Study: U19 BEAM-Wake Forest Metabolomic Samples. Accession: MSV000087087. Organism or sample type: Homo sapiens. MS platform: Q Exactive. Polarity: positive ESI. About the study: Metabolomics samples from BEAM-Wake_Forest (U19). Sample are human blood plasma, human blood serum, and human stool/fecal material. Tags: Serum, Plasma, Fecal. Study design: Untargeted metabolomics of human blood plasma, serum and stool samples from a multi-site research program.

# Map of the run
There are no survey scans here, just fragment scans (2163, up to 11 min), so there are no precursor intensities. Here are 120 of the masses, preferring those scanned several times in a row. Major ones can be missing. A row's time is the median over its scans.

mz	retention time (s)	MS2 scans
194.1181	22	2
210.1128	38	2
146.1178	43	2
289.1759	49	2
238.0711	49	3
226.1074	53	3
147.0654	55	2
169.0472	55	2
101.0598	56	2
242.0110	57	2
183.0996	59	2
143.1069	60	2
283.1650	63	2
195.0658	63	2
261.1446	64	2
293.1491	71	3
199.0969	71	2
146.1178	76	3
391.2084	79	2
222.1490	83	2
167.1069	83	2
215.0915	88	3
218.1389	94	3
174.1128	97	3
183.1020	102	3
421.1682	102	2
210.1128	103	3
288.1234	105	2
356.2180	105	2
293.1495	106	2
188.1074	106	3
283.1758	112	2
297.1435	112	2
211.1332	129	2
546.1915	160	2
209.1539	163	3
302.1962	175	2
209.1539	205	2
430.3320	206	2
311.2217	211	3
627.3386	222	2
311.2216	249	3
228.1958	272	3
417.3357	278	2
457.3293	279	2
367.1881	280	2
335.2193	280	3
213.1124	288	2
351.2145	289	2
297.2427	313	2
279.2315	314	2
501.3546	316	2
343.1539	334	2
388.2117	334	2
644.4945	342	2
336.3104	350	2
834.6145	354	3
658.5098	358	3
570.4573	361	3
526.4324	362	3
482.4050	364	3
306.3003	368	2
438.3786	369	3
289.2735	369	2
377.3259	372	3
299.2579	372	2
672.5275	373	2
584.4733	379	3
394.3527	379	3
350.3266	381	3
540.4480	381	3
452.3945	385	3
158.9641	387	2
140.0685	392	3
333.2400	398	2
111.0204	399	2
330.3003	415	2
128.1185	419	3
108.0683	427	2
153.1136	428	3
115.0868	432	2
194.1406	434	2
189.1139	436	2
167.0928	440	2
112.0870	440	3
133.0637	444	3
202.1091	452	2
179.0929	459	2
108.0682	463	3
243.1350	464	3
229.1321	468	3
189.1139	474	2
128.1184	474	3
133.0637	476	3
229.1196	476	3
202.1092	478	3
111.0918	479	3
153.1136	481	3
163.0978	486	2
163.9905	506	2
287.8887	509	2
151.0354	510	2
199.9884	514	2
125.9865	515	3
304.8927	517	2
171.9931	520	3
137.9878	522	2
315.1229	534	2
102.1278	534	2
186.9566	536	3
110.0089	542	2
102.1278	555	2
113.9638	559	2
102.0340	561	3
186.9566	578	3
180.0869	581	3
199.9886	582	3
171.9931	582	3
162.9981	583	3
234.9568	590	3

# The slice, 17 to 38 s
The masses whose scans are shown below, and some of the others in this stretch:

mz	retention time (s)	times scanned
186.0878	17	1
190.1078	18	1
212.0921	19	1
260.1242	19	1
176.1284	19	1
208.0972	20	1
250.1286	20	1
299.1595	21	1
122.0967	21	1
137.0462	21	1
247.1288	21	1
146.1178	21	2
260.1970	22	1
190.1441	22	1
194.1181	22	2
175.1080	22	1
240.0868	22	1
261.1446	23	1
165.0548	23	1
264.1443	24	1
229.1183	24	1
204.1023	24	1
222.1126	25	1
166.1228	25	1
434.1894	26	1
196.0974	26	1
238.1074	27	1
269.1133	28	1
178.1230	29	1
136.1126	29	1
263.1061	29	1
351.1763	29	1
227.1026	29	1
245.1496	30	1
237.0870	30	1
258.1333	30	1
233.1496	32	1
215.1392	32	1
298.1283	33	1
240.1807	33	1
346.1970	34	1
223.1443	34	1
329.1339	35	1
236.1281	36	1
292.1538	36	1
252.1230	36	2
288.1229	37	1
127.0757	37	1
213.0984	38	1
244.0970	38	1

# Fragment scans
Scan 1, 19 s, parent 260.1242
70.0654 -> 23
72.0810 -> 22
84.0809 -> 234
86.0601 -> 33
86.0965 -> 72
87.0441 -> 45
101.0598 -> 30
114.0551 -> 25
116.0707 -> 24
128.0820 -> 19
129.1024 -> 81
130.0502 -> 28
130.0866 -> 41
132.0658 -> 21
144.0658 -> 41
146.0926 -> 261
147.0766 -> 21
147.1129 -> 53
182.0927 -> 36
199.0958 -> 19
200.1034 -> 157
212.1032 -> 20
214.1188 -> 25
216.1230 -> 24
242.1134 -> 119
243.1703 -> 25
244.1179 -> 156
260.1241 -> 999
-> Ion formula C10H18N3O5+; adduct and structure open. Confidence 0.99.

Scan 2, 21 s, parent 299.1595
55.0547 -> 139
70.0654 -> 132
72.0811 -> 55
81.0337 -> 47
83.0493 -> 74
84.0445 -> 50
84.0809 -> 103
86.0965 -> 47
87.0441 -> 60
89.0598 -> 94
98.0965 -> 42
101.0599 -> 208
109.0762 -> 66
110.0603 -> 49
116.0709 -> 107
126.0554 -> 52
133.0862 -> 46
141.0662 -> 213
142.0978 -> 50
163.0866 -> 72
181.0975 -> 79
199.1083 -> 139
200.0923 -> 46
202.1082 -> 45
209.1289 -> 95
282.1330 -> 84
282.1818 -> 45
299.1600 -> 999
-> Ion formula probably C14H23N2O5+. This scan alone may not settle the call. Confidence 0.62.

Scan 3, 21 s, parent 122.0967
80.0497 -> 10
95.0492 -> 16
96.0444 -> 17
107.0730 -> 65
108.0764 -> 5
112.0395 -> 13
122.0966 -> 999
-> Tentatively N,N-Dimethylaniline, CN(C)c1ccccc1 (C8H11N, [M+H]+). Confidence 0.53.
Chance of each structure for C8H11N [M+H]+:
- N,N-Dimethylaniline, CN(C)c1ccccc1 0.53
- none of these 0.47

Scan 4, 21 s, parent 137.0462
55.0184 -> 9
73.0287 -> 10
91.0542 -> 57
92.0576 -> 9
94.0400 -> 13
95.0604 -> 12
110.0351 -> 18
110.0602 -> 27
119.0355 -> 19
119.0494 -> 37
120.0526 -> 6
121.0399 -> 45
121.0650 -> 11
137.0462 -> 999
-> Ion formula C5H5N4O+; adduct and structure open.

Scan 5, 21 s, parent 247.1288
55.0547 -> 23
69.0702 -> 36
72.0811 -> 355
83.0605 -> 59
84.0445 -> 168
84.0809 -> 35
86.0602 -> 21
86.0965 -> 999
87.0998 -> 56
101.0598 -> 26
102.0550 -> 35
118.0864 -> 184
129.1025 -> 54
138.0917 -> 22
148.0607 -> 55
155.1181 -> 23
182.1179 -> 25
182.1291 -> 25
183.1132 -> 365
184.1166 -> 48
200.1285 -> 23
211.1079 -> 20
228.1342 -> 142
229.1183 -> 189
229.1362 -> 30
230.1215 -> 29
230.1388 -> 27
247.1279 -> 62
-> Likely formula C10H18N2O5 ([M+H]+, ion C10H19N2O5+). Confidence 0.99. Class: Carboxylic acids and derivatives.
Chance of each structure for C10H18N2O5 [M+H]+:
- Ile-Asp, CCC(C)C(N)C(=O)NC(CC(=O)O)C(=O)O 0.13
- Leu-Asp, CC(C)CC(N)C(=O)NC(CC(=O)O)C(=O)O 0.11
- Asp-Ile, CCC(C)C(NC(=O)C(N)CC(=O)O)C(=O)O 0.07
- none of these 0.69

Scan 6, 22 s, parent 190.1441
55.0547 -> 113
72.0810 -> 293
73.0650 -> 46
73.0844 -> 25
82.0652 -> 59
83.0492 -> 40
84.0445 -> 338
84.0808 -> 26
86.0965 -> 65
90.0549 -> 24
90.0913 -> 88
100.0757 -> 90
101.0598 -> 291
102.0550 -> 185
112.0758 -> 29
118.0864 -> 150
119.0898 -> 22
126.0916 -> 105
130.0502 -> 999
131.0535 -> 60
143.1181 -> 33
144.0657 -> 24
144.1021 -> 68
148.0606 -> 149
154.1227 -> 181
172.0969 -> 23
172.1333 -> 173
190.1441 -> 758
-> Likely formula C9H19NO3 ([M+H]+, ion C9H20NO3+). Confidence 0.87.

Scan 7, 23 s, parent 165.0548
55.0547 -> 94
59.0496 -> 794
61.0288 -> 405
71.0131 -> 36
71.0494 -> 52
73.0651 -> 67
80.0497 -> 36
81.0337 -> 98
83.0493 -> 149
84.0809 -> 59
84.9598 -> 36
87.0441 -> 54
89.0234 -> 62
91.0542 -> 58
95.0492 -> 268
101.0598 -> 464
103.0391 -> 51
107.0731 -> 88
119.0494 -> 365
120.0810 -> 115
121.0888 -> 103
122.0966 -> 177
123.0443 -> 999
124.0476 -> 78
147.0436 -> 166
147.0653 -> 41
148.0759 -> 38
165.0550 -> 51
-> Assigned ions: 147.0436 C9H7O2+, 123.0443 C7H7O2+, 119.0494 C8H7O+, 95.0492 C6H7O+, 83.0493 C5H7O+, 61.0288 C2H5O2+. Formula only (level 4): ion C9H9O3+; adduct uncertain.

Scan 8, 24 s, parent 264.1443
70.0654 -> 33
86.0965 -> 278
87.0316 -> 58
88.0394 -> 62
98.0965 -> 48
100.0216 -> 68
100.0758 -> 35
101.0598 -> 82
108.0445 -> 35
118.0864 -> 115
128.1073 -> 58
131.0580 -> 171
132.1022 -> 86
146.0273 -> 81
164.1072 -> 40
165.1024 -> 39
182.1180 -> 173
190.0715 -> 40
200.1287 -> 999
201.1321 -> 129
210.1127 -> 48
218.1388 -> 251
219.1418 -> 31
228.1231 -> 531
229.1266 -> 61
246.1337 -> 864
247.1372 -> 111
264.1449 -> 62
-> Fragments: 246.1337 C11H20NO5+, 228.1231 C11H18NO4+, 218.1388 C10H20NO4+, 200.1287 C10H18NO3+, 182.1180 C10H16NO2+, 86.0965 C5H12N+. Likely formula C11H21NO6 ([M+H]+, ion C11H22NO6+). Confidence 0.98.
Chance of each structure for C11H21NO6 [M+H]+:
- CC(C)CC(NCC(=O)C(O)C(O)CO)C(=O)O 0.19
- CC(C)CC(NCC1(O)OCC(O)C1O)C(=O)O (in silico) 0.06
- none of these 0.75

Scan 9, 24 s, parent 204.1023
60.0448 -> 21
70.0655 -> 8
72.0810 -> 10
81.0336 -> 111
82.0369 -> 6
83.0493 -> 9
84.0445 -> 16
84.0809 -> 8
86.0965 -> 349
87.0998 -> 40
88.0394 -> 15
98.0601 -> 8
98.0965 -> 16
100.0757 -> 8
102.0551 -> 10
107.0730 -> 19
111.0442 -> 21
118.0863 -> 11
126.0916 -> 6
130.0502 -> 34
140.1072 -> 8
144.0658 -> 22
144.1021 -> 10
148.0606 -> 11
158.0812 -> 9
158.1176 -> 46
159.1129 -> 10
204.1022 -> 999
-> Ion formula probably C12H14NO2+. Another ion of the same compound would help confirm this.

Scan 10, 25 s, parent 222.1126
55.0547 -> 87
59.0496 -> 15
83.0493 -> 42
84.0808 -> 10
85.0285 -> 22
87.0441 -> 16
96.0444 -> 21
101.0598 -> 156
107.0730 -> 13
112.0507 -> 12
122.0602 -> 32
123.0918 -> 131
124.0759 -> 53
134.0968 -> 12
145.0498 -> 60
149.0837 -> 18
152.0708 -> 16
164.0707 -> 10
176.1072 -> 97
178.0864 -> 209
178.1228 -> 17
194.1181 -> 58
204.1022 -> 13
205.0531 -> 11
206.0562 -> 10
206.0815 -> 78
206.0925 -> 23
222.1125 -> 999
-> Assigned product ions: 178.0864 C10H12NO2+, 176.1072 C11H14NO+, 101.0598 C5H9O2+. Likely formula C12H15NO3 ([M+H]+, ion C12H16NO3+). Confidence 0.73.

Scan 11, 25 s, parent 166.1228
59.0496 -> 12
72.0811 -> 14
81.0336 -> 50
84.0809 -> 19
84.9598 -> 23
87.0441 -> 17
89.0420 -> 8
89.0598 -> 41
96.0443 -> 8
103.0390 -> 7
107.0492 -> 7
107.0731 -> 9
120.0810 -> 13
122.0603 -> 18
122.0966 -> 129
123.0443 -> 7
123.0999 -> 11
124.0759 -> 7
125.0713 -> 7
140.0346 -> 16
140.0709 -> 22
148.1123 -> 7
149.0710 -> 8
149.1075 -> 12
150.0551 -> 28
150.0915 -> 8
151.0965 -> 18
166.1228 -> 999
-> Assigned product ions: 122.0966 C8H12N+, 81.0336 C5H5O+. Ion formula C10H16NO+; adduct and structure open. Confidence 0.97.

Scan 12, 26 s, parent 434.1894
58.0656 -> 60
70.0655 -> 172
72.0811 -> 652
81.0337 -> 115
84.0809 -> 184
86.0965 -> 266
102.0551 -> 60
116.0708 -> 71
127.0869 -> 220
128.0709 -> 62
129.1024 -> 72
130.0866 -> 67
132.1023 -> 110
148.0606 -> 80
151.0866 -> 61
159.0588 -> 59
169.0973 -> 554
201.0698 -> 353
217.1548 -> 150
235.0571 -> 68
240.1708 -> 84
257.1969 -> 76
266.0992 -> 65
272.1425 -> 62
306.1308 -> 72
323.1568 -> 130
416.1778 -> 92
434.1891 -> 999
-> Likely formula C17H31N5O4S2 ([M+H]+, ion C17H32N5O4S2+). This scan alone may not settle the call. Confidence 0.81.

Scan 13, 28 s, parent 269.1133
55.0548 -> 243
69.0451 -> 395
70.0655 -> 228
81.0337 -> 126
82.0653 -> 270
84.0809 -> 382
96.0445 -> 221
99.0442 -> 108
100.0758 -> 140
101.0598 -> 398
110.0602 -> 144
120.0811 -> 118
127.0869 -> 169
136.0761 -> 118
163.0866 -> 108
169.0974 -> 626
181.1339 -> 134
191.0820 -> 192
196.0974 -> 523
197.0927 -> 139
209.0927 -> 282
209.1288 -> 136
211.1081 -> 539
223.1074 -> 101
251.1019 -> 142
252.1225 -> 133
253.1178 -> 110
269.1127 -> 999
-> Assigned product ions: 211.1081 C10H15N2O3+, 169.0974 C8H13N2O2+. Ion formula C12H17N2O5+; adduct and structure open. Confidence 0.99.

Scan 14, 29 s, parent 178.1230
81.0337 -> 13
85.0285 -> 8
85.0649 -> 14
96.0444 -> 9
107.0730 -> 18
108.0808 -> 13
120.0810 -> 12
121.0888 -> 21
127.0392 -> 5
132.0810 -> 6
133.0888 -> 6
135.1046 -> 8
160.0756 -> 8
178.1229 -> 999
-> Assigned product ions: 120.0810 C8H10N+, 108.0808 C7H10N+, 85.0649 C5H9O+, 81.0337 C5H5O+. Ion formula C11H16NO+; adduct and structure open. Confidence 0.99.

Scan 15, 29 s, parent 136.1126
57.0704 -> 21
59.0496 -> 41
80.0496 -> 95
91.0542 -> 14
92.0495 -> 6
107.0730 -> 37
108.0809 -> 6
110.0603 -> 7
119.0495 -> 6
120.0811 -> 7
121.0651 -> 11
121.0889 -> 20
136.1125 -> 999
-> Ion formula C9H14N+; adduct and structure open. Confidence 0.98.

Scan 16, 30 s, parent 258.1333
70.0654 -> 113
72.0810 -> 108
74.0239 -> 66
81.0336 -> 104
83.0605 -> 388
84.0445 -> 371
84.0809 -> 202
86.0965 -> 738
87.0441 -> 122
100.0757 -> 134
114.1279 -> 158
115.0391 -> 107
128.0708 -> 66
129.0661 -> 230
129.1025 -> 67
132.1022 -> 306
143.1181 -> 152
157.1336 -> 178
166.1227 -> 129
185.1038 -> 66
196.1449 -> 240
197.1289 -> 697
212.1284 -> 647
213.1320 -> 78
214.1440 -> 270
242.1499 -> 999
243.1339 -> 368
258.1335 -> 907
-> Ion formula probably C12H20NO5+. Another ion of the same compound would help confirm this. Confidence 0.53.

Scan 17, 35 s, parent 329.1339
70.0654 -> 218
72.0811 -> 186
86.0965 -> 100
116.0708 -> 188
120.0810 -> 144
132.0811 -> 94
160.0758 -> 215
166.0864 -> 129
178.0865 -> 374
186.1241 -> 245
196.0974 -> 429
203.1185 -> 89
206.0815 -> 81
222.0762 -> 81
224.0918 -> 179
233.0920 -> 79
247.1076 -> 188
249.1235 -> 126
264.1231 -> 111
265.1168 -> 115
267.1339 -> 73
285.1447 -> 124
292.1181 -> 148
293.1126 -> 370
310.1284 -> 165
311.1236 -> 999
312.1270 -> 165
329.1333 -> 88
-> Likely formula C14H20N2O7 ([M+H]+, ion C14H21N2O7+). Confidence 0.94.

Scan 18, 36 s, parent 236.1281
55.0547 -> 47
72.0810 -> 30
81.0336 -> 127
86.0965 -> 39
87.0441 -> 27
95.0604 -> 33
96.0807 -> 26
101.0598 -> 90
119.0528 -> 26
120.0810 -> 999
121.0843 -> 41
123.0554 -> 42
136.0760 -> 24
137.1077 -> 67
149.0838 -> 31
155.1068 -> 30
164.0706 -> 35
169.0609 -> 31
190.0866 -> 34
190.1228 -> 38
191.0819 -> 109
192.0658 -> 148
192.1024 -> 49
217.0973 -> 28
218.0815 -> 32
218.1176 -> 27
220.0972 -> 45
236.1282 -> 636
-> Assigned ions: 192.1024 C11H14NO2+, 192.0658 C10H10NO3+, 120.0810 C8H10N+, 101.0598 C5H9O2+, 81.0336 C5H5O+, 55.0547 C4H7+. Likely formula C13H17NO3 ([M+H]+, ion C13H18NO3+). Confidence 0.94.
Chance of each structure for C13H17NO3 [M+H]+:
- Phe-C4:0, CCCC(=O)NC(Cc1ccccc1)C(=O)O 0.29
- 2-(2-methylpropanoylamino)-3-phenylpropanoic acid, CC(C)C(=O)NC(Cc1ccccc1)C(=O)O 0.08
- none of these 0.63

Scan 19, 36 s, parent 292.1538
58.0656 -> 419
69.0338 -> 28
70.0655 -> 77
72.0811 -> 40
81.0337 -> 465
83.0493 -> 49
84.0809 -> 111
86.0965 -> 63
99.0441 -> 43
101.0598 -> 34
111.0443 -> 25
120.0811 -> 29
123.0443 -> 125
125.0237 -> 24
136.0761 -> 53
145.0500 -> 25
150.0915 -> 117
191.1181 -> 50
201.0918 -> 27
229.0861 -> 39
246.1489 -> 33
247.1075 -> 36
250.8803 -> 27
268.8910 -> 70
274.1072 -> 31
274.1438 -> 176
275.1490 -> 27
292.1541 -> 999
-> Ion formula probably C16H22NO4+. Confidence 0.86.

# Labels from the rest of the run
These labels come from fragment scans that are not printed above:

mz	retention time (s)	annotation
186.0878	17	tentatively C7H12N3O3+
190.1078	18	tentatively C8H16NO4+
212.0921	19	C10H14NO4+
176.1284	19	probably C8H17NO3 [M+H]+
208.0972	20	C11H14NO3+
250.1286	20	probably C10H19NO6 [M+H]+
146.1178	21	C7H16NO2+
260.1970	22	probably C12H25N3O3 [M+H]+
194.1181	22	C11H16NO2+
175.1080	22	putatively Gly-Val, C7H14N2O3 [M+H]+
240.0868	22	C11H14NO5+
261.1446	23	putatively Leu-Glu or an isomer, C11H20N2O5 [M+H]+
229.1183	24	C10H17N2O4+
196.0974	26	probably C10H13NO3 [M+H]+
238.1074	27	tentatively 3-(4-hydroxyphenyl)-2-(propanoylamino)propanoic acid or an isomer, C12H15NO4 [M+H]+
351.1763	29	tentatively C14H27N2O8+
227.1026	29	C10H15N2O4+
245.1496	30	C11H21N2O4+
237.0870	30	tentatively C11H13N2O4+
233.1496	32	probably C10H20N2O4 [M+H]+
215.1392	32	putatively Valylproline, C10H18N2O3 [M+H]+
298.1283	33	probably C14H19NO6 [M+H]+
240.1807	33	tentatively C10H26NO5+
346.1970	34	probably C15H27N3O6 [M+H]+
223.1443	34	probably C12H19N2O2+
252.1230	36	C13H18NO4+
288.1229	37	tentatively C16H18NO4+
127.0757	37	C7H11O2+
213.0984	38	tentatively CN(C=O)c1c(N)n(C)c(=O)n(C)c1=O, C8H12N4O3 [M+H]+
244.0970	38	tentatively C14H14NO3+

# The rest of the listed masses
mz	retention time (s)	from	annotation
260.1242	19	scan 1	C10H18N3O5+
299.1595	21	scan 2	tentatively C14H23N2O5+
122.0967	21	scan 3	tentatively N,N-Dimethylaniline, C8H11N [M+H]+, usually a lab contaminant
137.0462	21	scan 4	probably C5H5N4O+
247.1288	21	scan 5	probably C10H18N2O5 [M+H]+
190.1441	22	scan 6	probably C9H19NO3 [M+H]+
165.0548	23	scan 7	C9H9O3+
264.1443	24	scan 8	probably C11H21NO6 [M+H]+
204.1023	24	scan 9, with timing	probably [M+H-H2O]+ of the molecule that gives 222.1126 (C12H15NO3)
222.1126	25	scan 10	probably C12H15NO3 [M+H]+
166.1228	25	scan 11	C10H16NO+
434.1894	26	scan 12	probably C17H31N5O4S2 [M+H]+
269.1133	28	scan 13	C12H17N2O5+
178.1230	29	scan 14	C11H16NO+
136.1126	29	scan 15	C9H14N+
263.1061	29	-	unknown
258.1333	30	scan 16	tentatively C12H20NO5+
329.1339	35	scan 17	probably C14H20N2O7 [M+H]+
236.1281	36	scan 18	probably C13H17NO3 [M+H]+
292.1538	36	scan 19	tentatively C16H22NO4+

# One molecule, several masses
- At 25 s, 2 masses probably come from one molecule, C12H15NO3: 222.1126 [M+H]+ and 204.1023 [M+H-H2O]+.